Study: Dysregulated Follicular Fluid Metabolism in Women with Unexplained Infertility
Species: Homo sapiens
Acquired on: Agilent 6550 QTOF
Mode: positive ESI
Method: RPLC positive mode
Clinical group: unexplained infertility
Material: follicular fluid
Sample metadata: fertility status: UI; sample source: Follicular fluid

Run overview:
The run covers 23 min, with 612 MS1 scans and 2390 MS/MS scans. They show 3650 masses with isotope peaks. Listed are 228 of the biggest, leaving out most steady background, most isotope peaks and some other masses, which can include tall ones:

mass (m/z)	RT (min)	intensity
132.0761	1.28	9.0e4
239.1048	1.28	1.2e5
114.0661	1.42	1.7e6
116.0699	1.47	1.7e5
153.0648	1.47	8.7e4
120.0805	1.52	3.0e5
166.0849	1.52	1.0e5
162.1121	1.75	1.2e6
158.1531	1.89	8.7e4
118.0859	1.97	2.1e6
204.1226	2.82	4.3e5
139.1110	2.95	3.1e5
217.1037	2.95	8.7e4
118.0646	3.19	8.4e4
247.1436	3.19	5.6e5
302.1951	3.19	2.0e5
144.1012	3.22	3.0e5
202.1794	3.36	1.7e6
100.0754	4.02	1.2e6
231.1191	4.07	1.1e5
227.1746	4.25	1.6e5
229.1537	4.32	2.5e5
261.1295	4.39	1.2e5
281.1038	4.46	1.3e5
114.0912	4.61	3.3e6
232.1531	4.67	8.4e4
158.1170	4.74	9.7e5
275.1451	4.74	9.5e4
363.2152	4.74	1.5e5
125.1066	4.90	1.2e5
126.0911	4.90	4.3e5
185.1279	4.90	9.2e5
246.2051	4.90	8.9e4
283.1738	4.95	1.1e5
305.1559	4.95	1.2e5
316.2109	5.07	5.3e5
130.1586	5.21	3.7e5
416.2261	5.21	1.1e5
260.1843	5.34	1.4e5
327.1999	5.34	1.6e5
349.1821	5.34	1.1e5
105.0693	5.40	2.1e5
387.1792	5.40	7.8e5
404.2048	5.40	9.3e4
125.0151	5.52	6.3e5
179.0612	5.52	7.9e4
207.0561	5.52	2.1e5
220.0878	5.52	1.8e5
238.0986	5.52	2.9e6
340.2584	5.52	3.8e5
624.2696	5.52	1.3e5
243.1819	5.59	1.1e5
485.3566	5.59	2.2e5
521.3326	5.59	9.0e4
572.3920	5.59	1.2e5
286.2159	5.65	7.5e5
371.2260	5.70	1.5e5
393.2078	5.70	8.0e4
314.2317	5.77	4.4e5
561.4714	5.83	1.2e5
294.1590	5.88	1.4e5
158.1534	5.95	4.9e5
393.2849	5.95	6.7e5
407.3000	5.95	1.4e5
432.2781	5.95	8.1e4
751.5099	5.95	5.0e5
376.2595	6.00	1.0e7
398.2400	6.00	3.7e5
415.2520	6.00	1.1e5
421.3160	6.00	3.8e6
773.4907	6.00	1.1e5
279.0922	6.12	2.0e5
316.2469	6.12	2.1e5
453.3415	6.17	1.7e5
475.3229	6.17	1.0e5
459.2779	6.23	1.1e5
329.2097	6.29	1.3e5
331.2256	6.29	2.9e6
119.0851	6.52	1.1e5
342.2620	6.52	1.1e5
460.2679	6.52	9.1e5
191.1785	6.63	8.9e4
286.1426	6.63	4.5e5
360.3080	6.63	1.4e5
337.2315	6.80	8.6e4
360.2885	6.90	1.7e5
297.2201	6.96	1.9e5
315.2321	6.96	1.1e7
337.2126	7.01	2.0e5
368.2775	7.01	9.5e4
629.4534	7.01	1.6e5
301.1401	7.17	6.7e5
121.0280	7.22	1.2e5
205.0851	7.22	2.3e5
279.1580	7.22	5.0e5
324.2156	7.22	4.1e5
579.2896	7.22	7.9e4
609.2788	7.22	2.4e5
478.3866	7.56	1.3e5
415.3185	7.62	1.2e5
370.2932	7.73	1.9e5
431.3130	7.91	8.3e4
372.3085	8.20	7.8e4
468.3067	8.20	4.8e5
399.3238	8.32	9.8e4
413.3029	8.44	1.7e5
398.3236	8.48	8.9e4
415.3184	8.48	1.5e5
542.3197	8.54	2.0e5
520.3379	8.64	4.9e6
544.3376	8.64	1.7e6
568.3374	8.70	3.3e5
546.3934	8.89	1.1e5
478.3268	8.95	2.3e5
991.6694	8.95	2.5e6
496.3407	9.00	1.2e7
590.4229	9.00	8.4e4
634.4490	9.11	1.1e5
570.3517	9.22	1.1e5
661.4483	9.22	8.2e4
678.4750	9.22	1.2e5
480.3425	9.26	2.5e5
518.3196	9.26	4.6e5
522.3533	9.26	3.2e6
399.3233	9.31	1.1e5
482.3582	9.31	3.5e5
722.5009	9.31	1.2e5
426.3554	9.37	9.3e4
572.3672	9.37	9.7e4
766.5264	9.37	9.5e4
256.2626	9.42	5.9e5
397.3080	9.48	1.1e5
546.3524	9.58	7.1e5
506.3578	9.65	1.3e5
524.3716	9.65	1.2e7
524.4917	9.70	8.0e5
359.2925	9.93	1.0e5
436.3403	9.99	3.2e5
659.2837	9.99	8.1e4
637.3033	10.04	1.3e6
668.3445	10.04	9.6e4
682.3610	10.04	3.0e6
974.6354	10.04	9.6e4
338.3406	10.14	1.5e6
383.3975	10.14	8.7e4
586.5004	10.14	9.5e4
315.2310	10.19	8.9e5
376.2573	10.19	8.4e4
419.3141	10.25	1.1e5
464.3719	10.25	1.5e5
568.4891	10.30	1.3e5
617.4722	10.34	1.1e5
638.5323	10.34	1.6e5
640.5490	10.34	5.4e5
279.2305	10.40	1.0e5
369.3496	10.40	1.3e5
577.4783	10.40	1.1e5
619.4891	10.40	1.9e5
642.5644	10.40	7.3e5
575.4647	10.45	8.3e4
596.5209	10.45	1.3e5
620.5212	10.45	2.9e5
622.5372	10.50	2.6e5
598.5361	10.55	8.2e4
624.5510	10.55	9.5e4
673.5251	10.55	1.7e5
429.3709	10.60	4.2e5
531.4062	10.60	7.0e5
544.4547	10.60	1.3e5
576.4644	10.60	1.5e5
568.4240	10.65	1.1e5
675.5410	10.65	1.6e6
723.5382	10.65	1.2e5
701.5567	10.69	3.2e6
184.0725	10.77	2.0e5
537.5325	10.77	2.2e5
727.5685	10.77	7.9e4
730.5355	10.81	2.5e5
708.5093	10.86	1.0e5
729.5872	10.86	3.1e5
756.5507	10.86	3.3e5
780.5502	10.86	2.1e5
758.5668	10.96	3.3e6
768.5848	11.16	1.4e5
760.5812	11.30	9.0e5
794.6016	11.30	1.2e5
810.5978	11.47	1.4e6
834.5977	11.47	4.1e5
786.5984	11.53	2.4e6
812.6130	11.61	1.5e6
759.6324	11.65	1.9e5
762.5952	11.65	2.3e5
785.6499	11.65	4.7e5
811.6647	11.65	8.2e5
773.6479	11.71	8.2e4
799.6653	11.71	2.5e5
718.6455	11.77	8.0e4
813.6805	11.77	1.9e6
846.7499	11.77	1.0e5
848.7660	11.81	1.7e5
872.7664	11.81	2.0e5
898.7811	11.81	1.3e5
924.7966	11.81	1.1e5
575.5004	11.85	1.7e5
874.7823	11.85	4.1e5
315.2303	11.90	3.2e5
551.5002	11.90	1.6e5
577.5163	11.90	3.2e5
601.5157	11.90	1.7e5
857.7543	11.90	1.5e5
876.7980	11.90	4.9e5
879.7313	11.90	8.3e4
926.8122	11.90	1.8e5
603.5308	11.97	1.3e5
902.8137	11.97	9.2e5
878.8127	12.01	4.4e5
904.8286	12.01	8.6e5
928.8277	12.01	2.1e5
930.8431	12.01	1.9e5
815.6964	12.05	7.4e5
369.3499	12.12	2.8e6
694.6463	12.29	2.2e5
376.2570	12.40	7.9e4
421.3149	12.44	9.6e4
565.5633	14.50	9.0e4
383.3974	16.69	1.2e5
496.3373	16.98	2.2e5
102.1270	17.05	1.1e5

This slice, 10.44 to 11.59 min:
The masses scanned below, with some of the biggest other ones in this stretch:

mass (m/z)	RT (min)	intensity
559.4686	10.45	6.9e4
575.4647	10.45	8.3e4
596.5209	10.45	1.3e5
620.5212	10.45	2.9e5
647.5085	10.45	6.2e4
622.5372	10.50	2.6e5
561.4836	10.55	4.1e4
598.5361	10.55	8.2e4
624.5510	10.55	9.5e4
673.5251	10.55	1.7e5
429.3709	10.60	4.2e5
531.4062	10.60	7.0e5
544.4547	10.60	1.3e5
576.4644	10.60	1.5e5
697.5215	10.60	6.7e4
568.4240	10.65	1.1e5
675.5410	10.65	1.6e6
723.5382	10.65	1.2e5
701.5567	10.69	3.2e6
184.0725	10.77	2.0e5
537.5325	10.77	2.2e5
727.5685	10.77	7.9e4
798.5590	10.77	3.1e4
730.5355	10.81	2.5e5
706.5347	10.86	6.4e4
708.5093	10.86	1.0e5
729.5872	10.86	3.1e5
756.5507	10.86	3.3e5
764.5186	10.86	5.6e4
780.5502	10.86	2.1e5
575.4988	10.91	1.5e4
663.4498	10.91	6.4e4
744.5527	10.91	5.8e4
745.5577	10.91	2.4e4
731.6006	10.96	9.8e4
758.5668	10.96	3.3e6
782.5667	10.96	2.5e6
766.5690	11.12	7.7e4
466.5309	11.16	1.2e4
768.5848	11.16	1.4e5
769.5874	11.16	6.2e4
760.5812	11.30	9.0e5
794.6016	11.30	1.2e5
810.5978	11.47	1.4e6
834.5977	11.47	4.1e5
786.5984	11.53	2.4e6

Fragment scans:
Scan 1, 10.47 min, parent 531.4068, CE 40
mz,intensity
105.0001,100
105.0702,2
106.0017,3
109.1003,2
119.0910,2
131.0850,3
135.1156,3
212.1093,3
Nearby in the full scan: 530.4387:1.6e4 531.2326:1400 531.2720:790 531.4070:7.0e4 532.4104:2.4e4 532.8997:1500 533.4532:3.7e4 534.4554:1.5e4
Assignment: Best ion formula, uncertain: C30H59O5S+. This scan alone may not settle the call. Confidence 0.82.
Ranked candidates for C30H58O5S [M+H]+:
  Didodecyl 3,3'-sulphinylbispropionate, CCCCCCCCCCCCOC(=O)CC[S+]([O-])CCC(=O)OCCCCCCCCCCCC (0.27)
  not listed (0.73)
Peaks:
  105.0001: C3H5O2S+

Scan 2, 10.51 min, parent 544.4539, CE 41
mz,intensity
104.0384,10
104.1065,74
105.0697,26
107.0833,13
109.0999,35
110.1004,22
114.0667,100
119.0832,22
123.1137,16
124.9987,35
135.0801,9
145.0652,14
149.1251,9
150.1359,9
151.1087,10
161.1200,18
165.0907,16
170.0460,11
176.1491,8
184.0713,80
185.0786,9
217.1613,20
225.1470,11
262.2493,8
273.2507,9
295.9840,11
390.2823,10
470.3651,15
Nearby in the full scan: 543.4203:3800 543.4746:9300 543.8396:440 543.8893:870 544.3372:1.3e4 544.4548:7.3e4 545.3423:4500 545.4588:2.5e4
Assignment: Small ions: 165.0907 C10H13O2+, 135.0801 C9H11O+, 109.0999 C8H13+, 105.0697 C8H9+, 104.1065 C5H14NO+.

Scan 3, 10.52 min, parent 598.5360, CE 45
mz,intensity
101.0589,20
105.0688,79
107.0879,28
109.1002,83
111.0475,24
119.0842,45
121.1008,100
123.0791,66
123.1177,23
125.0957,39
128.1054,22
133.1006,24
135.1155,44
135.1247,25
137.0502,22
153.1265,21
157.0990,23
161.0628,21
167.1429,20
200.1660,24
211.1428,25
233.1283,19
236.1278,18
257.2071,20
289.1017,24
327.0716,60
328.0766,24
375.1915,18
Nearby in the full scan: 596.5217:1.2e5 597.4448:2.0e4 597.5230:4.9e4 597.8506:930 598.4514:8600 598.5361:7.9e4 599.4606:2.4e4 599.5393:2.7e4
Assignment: Formula candidates: C36H72NO5+ 0.59. If C36H72NO5+: fragments: 167.1429 C11H19O+, 153.1265 C10H17O+, 135.1155 C10H15+, 133.1006 C10H13+, 125.0957 C8H13O+, 123.0791 C8H11O+, 121.1008 C9H13+, 119.0842 C9H11+, 109.1002 C8H13+, 105.0688 C8H9+, 101.0589 C5H9O2+.

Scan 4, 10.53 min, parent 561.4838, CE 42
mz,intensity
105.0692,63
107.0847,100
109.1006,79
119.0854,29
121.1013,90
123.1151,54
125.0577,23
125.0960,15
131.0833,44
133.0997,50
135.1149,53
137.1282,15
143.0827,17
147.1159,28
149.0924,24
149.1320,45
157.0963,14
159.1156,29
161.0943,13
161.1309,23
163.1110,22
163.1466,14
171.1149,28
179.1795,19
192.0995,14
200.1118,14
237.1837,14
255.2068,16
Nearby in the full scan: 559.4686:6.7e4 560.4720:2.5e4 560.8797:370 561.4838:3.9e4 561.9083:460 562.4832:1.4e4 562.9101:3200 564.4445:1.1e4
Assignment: Best ion formula, uncertain: C36H65O4+. This scan alone may not settle the call. Confidence 0.89.
Peaks:
  237.1837: C15H25O2+
  171.1149: C13H15+
  163.1466: C12H19+
  163.1110: C11H15O+
  161.1309: C12H17+
  161.0943: C11H13O+
  159.1156: C12H15+
  149.1320: C11H17+
  147.1159: C11H15+
  133.0997: C10H13+
  125.0960: C8H13O+
  121.1013: C9H13+
  119.0854: C9H11+
  109.1006: C8H13+
  107.0847: C8H11+
  105.0692: C8H9+

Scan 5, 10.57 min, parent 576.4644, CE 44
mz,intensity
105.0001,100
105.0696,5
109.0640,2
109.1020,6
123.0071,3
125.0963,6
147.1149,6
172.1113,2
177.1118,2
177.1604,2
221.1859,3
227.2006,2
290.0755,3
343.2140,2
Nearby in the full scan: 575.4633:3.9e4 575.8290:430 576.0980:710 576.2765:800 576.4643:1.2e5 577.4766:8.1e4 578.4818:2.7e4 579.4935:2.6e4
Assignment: Formula candidates: C32H66NO5S+ 0.10.

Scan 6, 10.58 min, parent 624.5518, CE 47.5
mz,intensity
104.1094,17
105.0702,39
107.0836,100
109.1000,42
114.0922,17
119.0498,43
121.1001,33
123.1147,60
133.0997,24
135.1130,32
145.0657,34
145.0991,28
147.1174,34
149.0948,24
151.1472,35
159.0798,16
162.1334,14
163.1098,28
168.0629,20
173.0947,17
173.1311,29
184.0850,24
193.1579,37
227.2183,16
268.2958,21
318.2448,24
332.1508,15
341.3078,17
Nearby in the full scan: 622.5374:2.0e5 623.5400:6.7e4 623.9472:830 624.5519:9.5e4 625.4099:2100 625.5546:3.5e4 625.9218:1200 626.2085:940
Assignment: Best ion formula, uncertain: C38H74NO5+. This ion alone may not settle the call.

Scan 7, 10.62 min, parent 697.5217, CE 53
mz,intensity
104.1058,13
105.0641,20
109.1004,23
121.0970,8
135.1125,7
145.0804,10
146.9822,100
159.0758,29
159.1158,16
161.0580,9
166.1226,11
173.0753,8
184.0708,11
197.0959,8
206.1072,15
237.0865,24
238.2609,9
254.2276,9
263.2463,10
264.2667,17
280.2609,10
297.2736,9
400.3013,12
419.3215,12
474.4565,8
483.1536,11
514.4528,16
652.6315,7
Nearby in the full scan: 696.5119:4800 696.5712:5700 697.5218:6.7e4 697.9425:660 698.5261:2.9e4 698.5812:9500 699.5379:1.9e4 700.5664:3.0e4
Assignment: The ion is C37H75N2NaO6P+. This ion alone may not settle the call. Confidence 0.98.
Peaks:
  419.3215: C23H44N2NaO3+
  280.2609: C18H34NO+
  264.2667: C18H34N+
  263.2463: C17H31N2+
  197.0959: C14H13O+
  166.1226: C10H16NO+
  161.0580: C10H9O2+
  159.1158: C12H15+
  159.0758: C6H11N2O3+
  135.1125: C5H15N2O2+
  121.0970: C4H13N2O2+
  109.1004: C8H13+
  104.1058: C5H14NO+

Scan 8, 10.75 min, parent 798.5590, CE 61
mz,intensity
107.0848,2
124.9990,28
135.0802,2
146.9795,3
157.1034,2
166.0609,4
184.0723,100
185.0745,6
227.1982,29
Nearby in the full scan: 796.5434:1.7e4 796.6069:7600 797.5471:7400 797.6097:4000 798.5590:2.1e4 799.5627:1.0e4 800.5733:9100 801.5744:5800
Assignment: Probably PC 36:4;O, C44H80NO9P, as [M+H]+. Confidence 0.85.
Peaks:
  227.1982: C14H27O2+
  184.0723: C5H15NO4P+
  124.9990: C2H6O4P+

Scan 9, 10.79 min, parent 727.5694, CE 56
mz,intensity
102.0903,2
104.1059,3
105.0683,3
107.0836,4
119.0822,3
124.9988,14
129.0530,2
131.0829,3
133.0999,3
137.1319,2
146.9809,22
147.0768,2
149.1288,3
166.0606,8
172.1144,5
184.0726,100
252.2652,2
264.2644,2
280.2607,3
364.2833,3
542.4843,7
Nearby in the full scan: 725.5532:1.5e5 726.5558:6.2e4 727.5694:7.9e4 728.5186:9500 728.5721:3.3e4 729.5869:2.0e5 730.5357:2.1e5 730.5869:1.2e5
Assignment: Formula candidates: C39H81N2NaO6P+ 0.11.

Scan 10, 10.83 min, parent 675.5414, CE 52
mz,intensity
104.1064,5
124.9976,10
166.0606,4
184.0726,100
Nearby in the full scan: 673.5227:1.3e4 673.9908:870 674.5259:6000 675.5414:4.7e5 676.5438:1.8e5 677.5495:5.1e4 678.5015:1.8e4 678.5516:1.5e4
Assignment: Lipid: SM 32:1;O2 (C37H75N2O6P, [M+H]+).
Peaks:
  184.0726: C5H15NO4P+
  124.9976: C4HN2O3+
  104.1064: C5H14NO+

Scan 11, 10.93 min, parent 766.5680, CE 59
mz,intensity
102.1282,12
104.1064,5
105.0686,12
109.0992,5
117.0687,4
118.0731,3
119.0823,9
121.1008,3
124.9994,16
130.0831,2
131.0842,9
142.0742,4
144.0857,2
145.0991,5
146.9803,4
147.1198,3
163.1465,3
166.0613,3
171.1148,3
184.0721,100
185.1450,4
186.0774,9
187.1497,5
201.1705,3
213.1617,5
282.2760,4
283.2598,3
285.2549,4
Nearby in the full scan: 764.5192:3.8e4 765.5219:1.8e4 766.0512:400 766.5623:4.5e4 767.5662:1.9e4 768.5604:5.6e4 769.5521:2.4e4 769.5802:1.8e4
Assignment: The ion is C44H81NO7P+. Confidence 0.98. Likely class: Glycerophospholipids. This scan alone may not settle the call.
Peaks:
  285.2549: C21H33+
  213.1617: C16H21+
  184.0721: C5H15NO4P+
  131.0842: C10H11+
  124.9994: C2H6O4P+
  117.0687: C9H9+
  105.0686: C8H9+
  104.1064: C5H14NO+

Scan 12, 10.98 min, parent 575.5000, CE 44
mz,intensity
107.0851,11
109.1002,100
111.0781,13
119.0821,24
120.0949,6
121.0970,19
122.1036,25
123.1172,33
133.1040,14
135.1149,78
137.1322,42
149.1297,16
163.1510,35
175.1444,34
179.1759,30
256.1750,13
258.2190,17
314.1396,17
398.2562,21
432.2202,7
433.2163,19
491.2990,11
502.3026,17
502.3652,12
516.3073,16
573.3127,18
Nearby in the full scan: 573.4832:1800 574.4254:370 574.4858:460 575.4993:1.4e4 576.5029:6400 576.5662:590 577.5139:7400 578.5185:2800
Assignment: Best ion formula, uncertain: C37H67O4+. Much of the strong signal is not assigned to this ion.

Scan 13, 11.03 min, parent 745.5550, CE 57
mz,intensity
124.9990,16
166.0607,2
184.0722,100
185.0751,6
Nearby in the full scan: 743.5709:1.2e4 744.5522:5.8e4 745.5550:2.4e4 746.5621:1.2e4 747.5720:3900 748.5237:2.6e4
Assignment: Best ion formula, uncertain: C41H79NO8P+.

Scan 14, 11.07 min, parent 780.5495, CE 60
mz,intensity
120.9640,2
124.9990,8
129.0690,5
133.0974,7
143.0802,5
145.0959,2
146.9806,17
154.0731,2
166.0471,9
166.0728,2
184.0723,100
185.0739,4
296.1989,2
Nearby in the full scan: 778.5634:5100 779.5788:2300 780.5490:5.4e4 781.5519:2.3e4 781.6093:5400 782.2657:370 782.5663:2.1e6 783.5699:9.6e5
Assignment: Ion C44H79NO8P+, likely [M+H]+ of C44H78NO8P; structure open. Confidence 0.93. Likely class: Glycerophospholipids. This scan alone may not settle the call.
Peaks:
  184.0723: C5H15NO4P+
  129.0690: C10H9+
  124.9990: C2H6O4P+

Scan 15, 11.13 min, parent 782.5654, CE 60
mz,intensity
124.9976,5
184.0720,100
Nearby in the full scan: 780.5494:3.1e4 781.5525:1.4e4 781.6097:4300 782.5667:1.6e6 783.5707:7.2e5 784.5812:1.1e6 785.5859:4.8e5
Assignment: Ion C44H81NO8P+, likely [M+H]+ of C44H80NO8P; structure open. Confidence 0.92. Likely class: Glycerophospholipids.
Peaks:
  184.0720: C5H15NO4P+

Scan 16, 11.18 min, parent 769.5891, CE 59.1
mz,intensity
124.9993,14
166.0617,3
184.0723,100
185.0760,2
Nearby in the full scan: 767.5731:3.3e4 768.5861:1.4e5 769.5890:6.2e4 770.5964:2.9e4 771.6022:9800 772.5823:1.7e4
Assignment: Probably PC O-36:4, C44H82NO7P, as [M+H]+. The selected precursor is its M+1 isotope peak. Confidence 0.87.

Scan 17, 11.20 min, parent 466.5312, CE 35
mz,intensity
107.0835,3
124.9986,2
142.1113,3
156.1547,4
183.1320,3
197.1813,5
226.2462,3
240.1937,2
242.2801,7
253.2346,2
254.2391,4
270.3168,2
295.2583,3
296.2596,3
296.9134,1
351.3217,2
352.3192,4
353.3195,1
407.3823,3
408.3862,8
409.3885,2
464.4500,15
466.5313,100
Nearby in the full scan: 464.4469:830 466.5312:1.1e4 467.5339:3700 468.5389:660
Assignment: Best ion formula, uncertain: C32H68N+. This scan alone may not settle the call.

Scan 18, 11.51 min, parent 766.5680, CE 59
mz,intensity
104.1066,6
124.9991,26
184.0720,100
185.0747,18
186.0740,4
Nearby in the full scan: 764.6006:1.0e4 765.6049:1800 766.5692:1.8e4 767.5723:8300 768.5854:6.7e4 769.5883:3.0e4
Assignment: The ion is C44H81NO7P+. Confidence 1.00.
Peaks:
  184.0720: C5H15NO4P+
  124.9991: C2H6O4P+
  104.1066: C5H14NO+

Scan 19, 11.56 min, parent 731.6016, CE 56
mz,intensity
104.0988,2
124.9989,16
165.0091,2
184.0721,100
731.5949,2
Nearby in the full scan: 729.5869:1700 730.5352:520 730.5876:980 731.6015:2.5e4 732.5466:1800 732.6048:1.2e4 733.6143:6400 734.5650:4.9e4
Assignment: sphingomyelin; SM 36:1;O2; C41H83N2O6P; [M+H]+.
Peaks:
  731.5949: C41H84N2O6P+ precursor
  184.0721: C5H15NO4P+
  124.9989: C2H6O4P+

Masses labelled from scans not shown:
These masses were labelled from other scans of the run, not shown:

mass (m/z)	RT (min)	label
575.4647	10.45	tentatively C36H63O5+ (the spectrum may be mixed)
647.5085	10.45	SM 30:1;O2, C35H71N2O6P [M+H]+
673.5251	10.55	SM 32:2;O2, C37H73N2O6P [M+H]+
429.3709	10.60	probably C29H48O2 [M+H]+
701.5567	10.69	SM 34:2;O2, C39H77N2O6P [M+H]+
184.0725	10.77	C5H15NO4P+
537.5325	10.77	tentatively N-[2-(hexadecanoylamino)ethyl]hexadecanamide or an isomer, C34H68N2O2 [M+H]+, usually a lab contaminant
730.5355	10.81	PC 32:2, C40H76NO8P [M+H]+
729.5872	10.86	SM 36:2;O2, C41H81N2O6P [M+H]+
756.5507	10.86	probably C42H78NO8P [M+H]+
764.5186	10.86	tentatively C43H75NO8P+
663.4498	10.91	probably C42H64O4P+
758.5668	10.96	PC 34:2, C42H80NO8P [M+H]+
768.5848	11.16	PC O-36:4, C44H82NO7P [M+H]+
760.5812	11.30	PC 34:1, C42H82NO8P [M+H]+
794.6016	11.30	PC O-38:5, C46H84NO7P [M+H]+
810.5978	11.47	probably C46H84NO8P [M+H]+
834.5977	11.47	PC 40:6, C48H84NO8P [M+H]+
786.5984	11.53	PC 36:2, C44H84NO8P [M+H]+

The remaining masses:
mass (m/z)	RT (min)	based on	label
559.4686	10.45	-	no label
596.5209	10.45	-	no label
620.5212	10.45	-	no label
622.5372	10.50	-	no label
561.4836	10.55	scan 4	tentatively C36H65O4+
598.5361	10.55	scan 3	no label
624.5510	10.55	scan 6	tentatively C38H74NO5+
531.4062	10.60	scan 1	tentatively C30H59O5S+
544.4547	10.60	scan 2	no label
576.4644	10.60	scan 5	no label
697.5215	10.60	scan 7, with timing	probably [M+Na]+ of the molecule that gives 675.5410 (SM 32:1;O2)
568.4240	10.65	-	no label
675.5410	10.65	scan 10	SM 32:1;O2, C37H75N2O6P [M+H]+
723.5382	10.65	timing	probably [M+Na]+ of the molecule that gives 701.5567 (SM 34:2;O2)
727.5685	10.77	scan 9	no label
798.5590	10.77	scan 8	likely PC 36:4;O, C44H80NO9P [M+H]+
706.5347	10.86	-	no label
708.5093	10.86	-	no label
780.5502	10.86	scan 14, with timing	probably C44H78NO8P [M+H]+, though it may just be [M+Na]+ of the molecule that gives 758.5668 (PC 34:2)
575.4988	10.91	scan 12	tentatively C37H67O4+ (the spectrum may be mixed)
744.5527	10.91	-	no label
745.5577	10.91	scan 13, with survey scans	probably an isotope peak of 744.5527
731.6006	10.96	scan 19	SM 36:1;O2, C41H83N2O6P [M+H]+
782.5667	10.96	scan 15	probably C44H80NO8P [M+H]+
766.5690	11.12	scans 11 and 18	probably C44H81NO7P+
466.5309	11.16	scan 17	tentatively C32H68N+
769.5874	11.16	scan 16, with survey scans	probably an isotope peak of 768.5848

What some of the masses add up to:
- At 10.65 min, 2 masses probably come from one molecule, SM 32:1;O2 (C37H75N2O6P): 675.5410 [M+H]+ and 697.5215 [M+Na]+.
- At 10.69 min, 2 masses probably come from one molecule, SM 34:2;O2 (C39H77N2O6P): 701.5567 [M+H]+ and 723.5382 [M+Na]+.